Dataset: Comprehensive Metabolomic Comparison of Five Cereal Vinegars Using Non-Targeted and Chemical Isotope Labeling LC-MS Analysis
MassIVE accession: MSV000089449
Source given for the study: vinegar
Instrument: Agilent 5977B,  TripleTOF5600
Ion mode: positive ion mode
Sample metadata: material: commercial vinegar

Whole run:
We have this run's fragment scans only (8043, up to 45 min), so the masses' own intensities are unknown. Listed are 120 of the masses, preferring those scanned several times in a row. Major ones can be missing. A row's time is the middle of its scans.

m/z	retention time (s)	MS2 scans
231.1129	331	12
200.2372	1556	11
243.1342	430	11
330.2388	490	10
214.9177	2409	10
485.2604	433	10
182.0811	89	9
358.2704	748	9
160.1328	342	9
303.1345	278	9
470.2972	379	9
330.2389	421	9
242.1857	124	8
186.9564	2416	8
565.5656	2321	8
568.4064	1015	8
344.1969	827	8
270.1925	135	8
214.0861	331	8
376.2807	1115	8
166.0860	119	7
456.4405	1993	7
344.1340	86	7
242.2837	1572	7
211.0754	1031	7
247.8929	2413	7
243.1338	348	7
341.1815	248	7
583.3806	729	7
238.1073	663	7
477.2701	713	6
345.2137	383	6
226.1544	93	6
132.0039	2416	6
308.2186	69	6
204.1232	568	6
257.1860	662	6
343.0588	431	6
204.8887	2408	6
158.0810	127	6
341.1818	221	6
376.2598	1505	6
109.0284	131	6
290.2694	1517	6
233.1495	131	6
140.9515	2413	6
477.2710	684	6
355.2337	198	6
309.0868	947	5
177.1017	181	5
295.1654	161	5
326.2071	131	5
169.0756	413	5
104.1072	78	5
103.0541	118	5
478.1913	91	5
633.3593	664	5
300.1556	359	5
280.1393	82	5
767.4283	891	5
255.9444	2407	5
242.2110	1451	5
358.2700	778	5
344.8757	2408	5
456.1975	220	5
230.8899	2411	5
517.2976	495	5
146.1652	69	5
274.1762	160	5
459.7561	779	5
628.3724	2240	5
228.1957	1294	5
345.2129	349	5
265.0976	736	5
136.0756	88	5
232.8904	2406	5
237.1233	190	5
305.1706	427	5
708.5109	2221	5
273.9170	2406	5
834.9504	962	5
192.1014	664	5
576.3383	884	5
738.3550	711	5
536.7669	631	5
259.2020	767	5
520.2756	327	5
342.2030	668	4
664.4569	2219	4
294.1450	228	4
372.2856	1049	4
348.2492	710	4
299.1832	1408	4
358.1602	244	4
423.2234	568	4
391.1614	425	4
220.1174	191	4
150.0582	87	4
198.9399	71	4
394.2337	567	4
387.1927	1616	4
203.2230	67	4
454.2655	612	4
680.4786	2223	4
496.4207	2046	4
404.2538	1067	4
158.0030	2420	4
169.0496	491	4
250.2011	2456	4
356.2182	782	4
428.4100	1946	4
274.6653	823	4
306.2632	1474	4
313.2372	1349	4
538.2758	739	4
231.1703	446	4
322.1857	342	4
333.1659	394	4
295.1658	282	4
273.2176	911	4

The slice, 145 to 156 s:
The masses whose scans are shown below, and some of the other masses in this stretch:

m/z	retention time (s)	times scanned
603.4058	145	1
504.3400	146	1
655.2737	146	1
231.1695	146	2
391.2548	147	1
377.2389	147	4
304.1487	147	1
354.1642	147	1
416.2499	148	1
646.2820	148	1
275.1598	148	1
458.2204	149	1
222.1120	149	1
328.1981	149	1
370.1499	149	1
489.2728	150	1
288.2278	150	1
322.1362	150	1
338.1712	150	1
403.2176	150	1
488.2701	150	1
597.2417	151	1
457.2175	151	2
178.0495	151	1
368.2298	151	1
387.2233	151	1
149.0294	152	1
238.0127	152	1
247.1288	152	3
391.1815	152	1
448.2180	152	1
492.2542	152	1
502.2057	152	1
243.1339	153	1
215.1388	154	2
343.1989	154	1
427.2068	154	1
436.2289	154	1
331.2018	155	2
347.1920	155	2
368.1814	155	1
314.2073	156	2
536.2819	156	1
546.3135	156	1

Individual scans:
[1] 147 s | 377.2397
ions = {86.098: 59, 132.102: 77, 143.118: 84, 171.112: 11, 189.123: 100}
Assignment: Ion formula C16H33N4O6+; adduct and structure open. (p = 0.98). Likely class: Carboxylic acids and derivatives.
Fragment ions:
- 189.123 = C8H17N2O3+ (loss of C8H16N2O3)
- 143.118 = C7H15N2O+
- 132.102 = C6H14NO2+

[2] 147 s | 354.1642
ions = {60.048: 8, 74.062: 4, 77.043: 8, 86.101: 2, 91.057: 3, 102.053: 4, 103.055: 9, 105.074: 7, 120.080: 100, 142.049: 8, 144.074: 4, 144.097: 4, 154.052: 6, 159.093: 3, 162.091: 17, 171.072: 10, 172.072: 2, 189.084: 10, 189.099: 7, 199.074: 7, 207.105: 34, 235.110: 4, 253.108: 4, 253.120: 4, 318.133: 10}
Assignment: Likely formula C16H23N3O6 ([M+H]+, ion C16H24N3O6+). This scan alone may not settle the call. (p = 0.74).
Fragment ions:
- 207.105 = C15H13N+•
- 162.091 = C10H12NO+ (loss of C6H12N2O5)
- 120.080 = C8H10N+
- 103.055 = C8H7+
Ranked candidates:
- Phe-Ser-Thr, CC(O)C(NC(=O)C(CO)NC(=O)C(N)Cc1ccccc1)C(=O)O as [M+H]+ (0.14)
- Ser-Phe-Thr, CC(O)C(NC(=O)C(Cc1ccccc1)NC(=O)C(N)CO)C(=O)O as [M+H]+ (0.05)
- Phe-Thr-Ser, CC(O)C(NC(=O)C(N)Cc1ccccc1)C(=O)NC(CO)C(=O)O as [M+H]+ (0.04)
- CC(=O)NC(Cc1ccccc1)C(=O)NC(CCC(=O)O)C(=O)O as [M+NH4]+ (0.03)
- NC(Cc1ccccc1)C(=O)NC(CO)C(=O)NC(CCO)C(=O)O as [M+H]+ (in silico) (0.03)
- something else (0.71)

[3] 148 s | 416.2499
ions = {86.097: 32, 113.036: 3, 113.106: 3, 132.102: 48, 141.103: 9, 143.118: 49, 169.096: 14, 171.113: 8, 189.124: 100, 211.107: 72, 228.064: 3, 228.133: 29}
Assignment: Likely formula C18H33N5O6 ([M+H]+, ion C18H34N5O6+). (p = 0.99).
Fragment ions:
- 211.107 = C10H15N2O3+
- 189.124 = C8H17N2O3+
- 171.113 = C8H15N2O2+
- 169.096 = C6H11N5O+•
- 143.118 = C7H15N2O+
- 141.103 = C7H13N2O+
- 132.102 = C6H14NO2+
- 86.097 = C5H12N+

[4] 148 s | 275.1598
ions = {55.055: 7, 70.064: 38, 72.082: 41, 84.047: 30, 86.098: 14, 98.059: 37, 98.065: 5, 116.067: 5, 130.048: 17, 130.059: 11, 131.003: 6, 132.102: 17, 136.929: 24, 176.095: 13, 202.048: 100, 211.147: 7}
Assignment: Mass differences fit C8H13NO5 to 72.082. Low-mass fragments fit 72.082 C4H10N+, 55.055 C4H7+.

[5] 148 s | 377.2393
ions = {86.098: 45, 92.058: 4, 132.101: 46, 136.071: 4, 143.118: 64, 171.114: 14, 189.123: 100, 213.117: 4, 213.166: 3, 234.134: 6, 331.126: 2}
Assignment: Ion formula C16H33N4O6+; adduct and structure open.

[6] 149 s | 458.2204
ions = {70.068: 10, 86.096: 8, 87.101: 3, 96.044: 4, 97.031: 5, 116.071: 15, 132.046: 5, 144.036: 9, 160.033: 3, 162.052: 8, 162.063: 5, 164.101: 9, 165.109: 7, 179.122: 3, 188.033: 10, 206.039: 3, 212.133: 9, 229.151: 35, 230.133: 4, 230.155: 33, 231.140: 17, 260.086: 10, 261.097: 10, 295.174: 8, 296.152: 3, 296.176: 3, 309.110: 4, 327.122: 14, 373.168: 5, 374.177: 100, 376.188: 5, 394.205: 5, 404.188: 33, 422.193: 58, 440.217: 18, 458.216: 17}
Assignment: Low-mass fragments fit 116.071 C5H10NO2+, 86.096 C5H12N+.

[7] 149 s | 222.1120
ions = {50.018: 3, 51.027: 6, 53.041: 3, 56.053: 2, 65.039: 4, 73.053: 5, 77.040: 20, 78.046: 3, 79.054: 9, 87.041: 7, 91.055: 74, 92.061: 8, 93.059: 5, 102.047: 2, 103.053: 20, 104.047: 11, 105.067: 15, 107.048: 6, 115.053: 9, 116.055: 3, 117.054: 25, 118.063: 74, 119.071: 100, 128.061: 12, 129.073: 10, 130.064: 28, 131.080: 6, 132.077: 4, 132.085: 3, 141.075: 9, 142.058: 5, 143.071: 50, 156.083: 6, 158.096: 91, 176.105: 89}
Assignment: Best ion formula, uncertain: C12H16NO3+. The call may need more than this one scan. (p = 0.72).
Fragment ions:
- 158.096 = C11H12N+ (loss of CH2O2 + H2O)
- 143.071 = C7H11O3+ (loss of C5H5N)
- 119.071 = C5H11O3+ (loss of C7H5N)
- 117.054 = C5H9O3+ (loss of C7H7N)
- 91.055 = C7H7+ (loss of C5H9NO3)
- 79.054 = C6H7+ (loss of C6H9NO3)
Ranked candidates for C12H15NO3 [M+H]+:
- 2-(2-oxopropylamino)-3-phenylpropanoic acid, CC(=O)CNC(Cc1ccccc1)C(=O)O (0.40)
- something else (0.60)

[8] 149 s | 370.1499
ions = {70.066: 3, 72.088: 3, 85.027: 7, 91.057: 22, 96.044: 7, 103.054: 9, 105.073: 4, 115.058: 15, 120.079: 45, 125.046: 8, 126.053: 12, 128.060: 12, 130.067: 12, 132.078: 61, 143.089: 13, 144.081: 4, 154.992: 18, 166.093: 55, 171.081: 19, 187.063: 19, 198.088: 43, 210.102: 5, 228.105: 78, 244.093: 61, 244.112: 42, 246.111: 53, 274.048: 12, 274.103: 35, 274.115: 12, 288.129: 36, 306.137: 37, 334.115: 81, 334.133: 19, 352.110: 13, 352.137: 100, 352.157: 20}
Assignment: Best ion formula, uncertain: C17H24NO8+.

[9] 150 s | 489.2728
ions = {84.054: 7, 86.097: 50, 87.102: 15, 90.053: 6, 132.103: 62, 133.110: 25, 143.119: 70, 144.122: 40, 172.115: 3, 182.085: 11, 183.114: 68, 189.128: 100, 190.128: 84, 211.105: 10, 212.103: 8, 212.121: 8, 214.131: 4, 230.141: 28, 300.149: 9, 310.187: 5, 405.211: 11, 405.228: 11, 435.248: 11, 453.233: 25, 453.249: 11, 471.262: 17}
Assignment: Low-mass fragments fit 143.119 C7H15N2O+, 86.097 C5H12N+. Commonly read as 86.097 (leucine or isoleucine immonium), though other structures fit.

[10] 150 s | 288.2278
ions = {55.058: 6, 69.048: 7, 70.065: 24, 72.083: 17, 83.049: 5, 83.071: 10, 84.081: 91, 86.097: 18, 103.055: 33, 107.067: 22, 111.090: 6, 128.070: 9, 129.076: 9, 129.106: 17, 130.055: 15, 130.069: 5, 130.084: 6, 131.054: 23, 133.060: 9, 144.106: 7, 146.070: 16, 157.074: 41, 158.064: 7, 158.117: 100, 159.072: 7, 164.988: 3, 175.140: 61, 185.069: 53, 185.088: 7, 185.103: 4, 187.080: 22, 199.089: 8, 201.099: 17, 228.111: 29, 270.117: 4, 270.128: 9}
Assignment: Likely formula C14H29N3O3 ([M+H]+, ion C14H30N3O3+). (p = 0.80). Likely class: Carboxylic acids and derivatives.
Fragment ions:
- 158.117 = C8H16NO2+ (loss of C6H14N2O)
- 133.060 = C4H9N2O3+ (loss of C10H21N)
- 103.055 = C8H7+
- 86.097 = C5H12N+
- 84.081 = C5H10N+
- 83.049 = C5H7O+
- 70.065 = C4H8N+
Ranked candidates for C14H29N3O3 [M+H]+:
- CCOC(=O)C(CCCCN)NC(=O)C(N)C(C)CC (in silico) (0.11)
- something else (0.89)

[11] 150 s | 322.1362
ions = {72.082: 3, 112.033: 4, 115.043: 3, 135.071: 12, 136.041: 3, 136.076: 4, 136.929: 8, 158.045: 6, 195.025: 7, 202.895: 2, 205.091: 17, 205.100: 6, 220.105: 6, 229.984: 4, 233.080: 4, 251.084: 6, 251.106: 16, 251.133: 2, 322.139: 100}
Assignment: Best ion formula, uncertain: C13H21N3NaO5+. Another ion of the same compound would help confirm this.

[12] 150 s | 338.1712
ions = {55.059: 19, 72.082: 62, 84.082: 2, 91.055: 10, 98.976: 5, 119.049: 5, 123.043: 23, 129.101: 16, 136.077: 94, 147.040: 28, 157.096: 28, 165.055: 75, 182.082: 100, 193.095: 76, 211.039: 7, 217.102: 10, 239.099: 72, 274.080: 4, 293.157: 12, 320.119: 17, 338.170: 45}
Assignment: [M+H]+ of C16H23N3O5; a weak lead is Val-Gly-Tyr, CC(C)C(N)C(=O)NCC(=O)NC(Cc1ccc(O)cc1)C(=O)O or something close to it. (p = 0.63). Likely class: Polypeptides.
Fragment ions:
- 338.170 = C16H24N3O5+ (precursor)
- 182.082 = C9H12NO3+ (loss of C7H12N2O2)
- 165.055 = C9H9O3+ (loss of C7H15N3O2)
- 147.040 = C4H7N2O4+ (loss of C12H17NO)
- 136.077 = C8H10NO+
- 123.043 = C7H7O2+
- 119.049 = C8H7O+
- 91.055 = C7H7+
- 72.082 = C4H10N+

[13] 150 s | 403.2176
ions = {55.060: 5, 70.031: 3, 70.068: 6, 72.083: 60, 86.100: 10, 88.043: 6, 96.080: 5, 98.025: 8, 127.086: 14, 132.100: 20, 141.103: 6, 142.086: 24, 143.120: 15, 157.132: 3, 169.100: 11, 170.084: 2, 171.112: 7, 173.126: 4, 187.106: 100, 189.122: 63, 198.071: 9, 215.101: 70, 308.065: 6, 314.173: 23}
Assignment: Ion formula C17H31N4O7+; adduct and structure open. This scan alone may not settle the call.

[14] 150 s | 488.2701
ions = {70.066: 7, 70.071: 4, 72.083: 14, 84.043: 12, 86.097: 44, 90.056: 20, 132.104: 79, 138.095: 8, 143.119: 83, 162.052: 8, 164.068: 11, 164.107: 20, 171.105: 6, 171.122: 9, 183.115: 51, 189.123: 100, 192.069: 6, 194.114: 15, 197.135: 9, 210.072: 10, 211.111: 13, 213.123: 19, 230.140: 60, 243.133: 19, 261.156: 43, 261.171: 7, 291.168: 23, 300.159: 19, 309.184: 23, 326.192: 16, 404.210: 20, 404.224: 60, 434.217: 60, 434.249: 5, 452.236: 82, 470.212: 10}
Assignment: Low-mass fragments fit 143.119 C7H15N2O+, 70.066 C4H8N+.

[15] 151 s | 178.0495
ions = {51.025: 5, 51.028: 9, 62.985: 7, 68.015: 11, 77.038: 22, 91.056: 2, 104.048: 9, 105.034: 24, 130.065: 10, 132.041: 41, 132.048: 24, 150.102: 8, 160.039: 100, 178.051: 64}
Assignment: Likely formula C9H7NO3 ([M+H]+, ion C9H8NO3+). (p = 0.97).
Fragment ions:
- 178.051 = C9H8NO3+ (precursor)
- 160.039 = C9H6NO2+ (loss of H2O)
- 105.034 = C7H5O+ (loss of C2H3NO2)
- 77.038 = C6H5+ (loss of C3H3NO3)
Ranked candidates for C9H7NO3 [M+H]+:
- 5-Hydroxyindole-2-carboxylic acid, O=C(O)c1cc2cc(O)ccc2[nH]1 (0.18)
- isoquinoline-5,6,7-triol, Oc1cc2cnccc2c(O)c1O (0.05)
- something else (0.77)

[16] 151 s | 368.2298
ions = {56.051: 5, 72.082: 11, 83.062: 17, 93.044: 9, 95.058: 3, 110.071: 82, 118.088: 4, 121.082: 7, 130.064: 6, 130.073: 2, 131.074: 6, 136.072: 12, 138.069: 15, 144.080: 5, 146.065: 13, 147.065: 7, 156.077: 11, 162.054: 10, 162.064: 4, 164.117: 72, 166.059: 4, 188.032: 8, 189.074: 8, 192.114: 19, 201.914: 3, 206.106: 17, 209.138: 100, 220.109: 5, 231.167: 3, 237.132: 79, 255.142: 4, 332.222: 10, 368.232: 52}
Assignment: [M+H]+ of C17H29N5O4; a weak lead is CC(C)CC(NC(=O)C(N)Cc1cnc[nH]1)C(=O)NC(C(=O)O)C(C)C or something close to it. (p = 0.52).
Fragment ions:
- 368.232 = C17H30N5O4+ (precursor)
- 220.109 = C11H14N3O2+ (loss of C6H16N2O2)
- 206.106 = C11H14N2O2+•
- 192.114 = C10H14N3O+ (loss of C7H16N2O3)
- 156.077 = C6H10N3O2+
- 147.065 = C6H11O4+
- 136.072 = C3H10N3O3+
- 110.071 = C5H8N3+
- 93.044 = C5H5N2+

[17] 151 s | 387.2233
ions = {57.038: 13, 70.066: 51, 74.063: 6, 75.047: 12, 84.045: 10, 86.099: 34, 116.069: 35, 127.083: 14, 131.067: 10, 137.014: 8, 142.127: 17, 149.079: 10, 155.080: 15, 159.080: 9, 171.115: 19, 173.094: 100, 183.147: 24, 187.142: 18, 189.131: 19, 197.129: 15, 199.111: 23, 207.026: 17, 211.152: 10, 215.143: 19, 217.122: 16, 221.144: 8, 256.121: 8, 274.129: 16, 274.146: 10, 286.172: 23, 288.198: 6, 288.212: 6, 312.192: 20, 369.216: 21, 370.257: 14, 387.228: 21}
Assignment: Best ion formula, uncertain: C17H31N4O6+. This scan alone may not settle the call.

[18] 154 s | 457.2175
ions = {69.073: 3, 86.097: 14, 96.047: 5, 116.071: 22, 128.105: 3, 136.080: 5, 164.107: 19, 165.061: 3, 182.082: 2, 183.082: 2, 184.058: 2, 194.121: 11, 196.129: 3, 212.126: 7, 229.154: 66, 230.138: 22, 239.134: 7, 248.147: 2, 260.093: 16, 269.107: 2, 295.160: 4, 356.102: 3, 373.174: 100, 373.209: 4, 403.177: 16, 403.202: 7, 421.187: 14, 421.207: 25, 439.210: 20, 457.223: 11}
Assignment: Mass differences fit H2O to 439.210. Low-mass fragments fit 164.107 C10H14NO+, 116.071 C5H10NO2+, 86.097 C5H12N+.

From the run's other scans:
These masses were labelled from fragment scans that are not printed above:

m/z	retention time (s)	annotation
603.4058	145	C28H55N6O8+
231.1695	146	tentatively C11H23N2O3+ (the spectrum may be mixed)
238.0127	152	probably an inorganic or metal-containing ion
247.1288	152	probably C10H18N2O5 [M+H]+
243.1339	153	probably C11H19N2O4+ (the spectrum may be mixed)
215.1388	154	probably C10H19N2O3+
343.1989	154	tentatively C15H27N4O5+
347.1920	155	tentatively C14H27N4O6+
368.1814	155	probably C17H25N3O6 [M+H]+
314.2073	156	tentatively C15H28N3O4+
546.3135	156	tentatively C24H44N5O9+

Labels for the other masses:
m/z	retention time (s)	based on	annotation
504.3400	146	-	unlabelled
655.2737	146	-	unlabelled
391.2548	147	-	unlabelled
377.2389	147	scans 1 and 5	C16H33N4O6+
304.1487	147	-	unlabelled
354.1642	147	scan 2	probably C16H23N3O6 [M+H]+
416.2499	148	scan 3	probably C18H33N5O6 [M+H]+
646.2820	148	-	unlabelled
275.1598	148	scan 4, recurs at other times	unlabelled (perhaps background, or a peak's tail)
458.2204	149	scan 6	unlabelled
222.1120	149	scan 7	tentatively C12H16NO3+
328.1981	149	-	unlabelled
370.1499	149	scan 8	tentatively C17H24NO8+
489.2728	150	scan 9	unlabelled
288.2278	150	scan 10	probably C14H29N3O3 [M+H]+
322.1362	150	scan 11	tentatively C13H21N3NaO5+
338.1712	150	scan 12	tentatively Val-Gly-Tyr or an isomer, C16H23N3O5 [M+H]+
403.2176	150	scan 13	probably C17H31N4O7+
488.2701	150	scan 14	unlabelled
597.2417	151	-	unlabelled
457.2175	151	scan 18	unlabelled
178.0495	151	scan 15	probably C9H7NO3 [M+H]+
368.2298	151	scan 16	tentatively CC(C)CC(NC(=O)C(N)Cc1cnc[nH]1)C(=O)NC(C(=O)O)C(C)C or an isomer, C17H29N5O4 [M+H]+
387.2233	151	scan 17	tentatively C17H31N4O6+
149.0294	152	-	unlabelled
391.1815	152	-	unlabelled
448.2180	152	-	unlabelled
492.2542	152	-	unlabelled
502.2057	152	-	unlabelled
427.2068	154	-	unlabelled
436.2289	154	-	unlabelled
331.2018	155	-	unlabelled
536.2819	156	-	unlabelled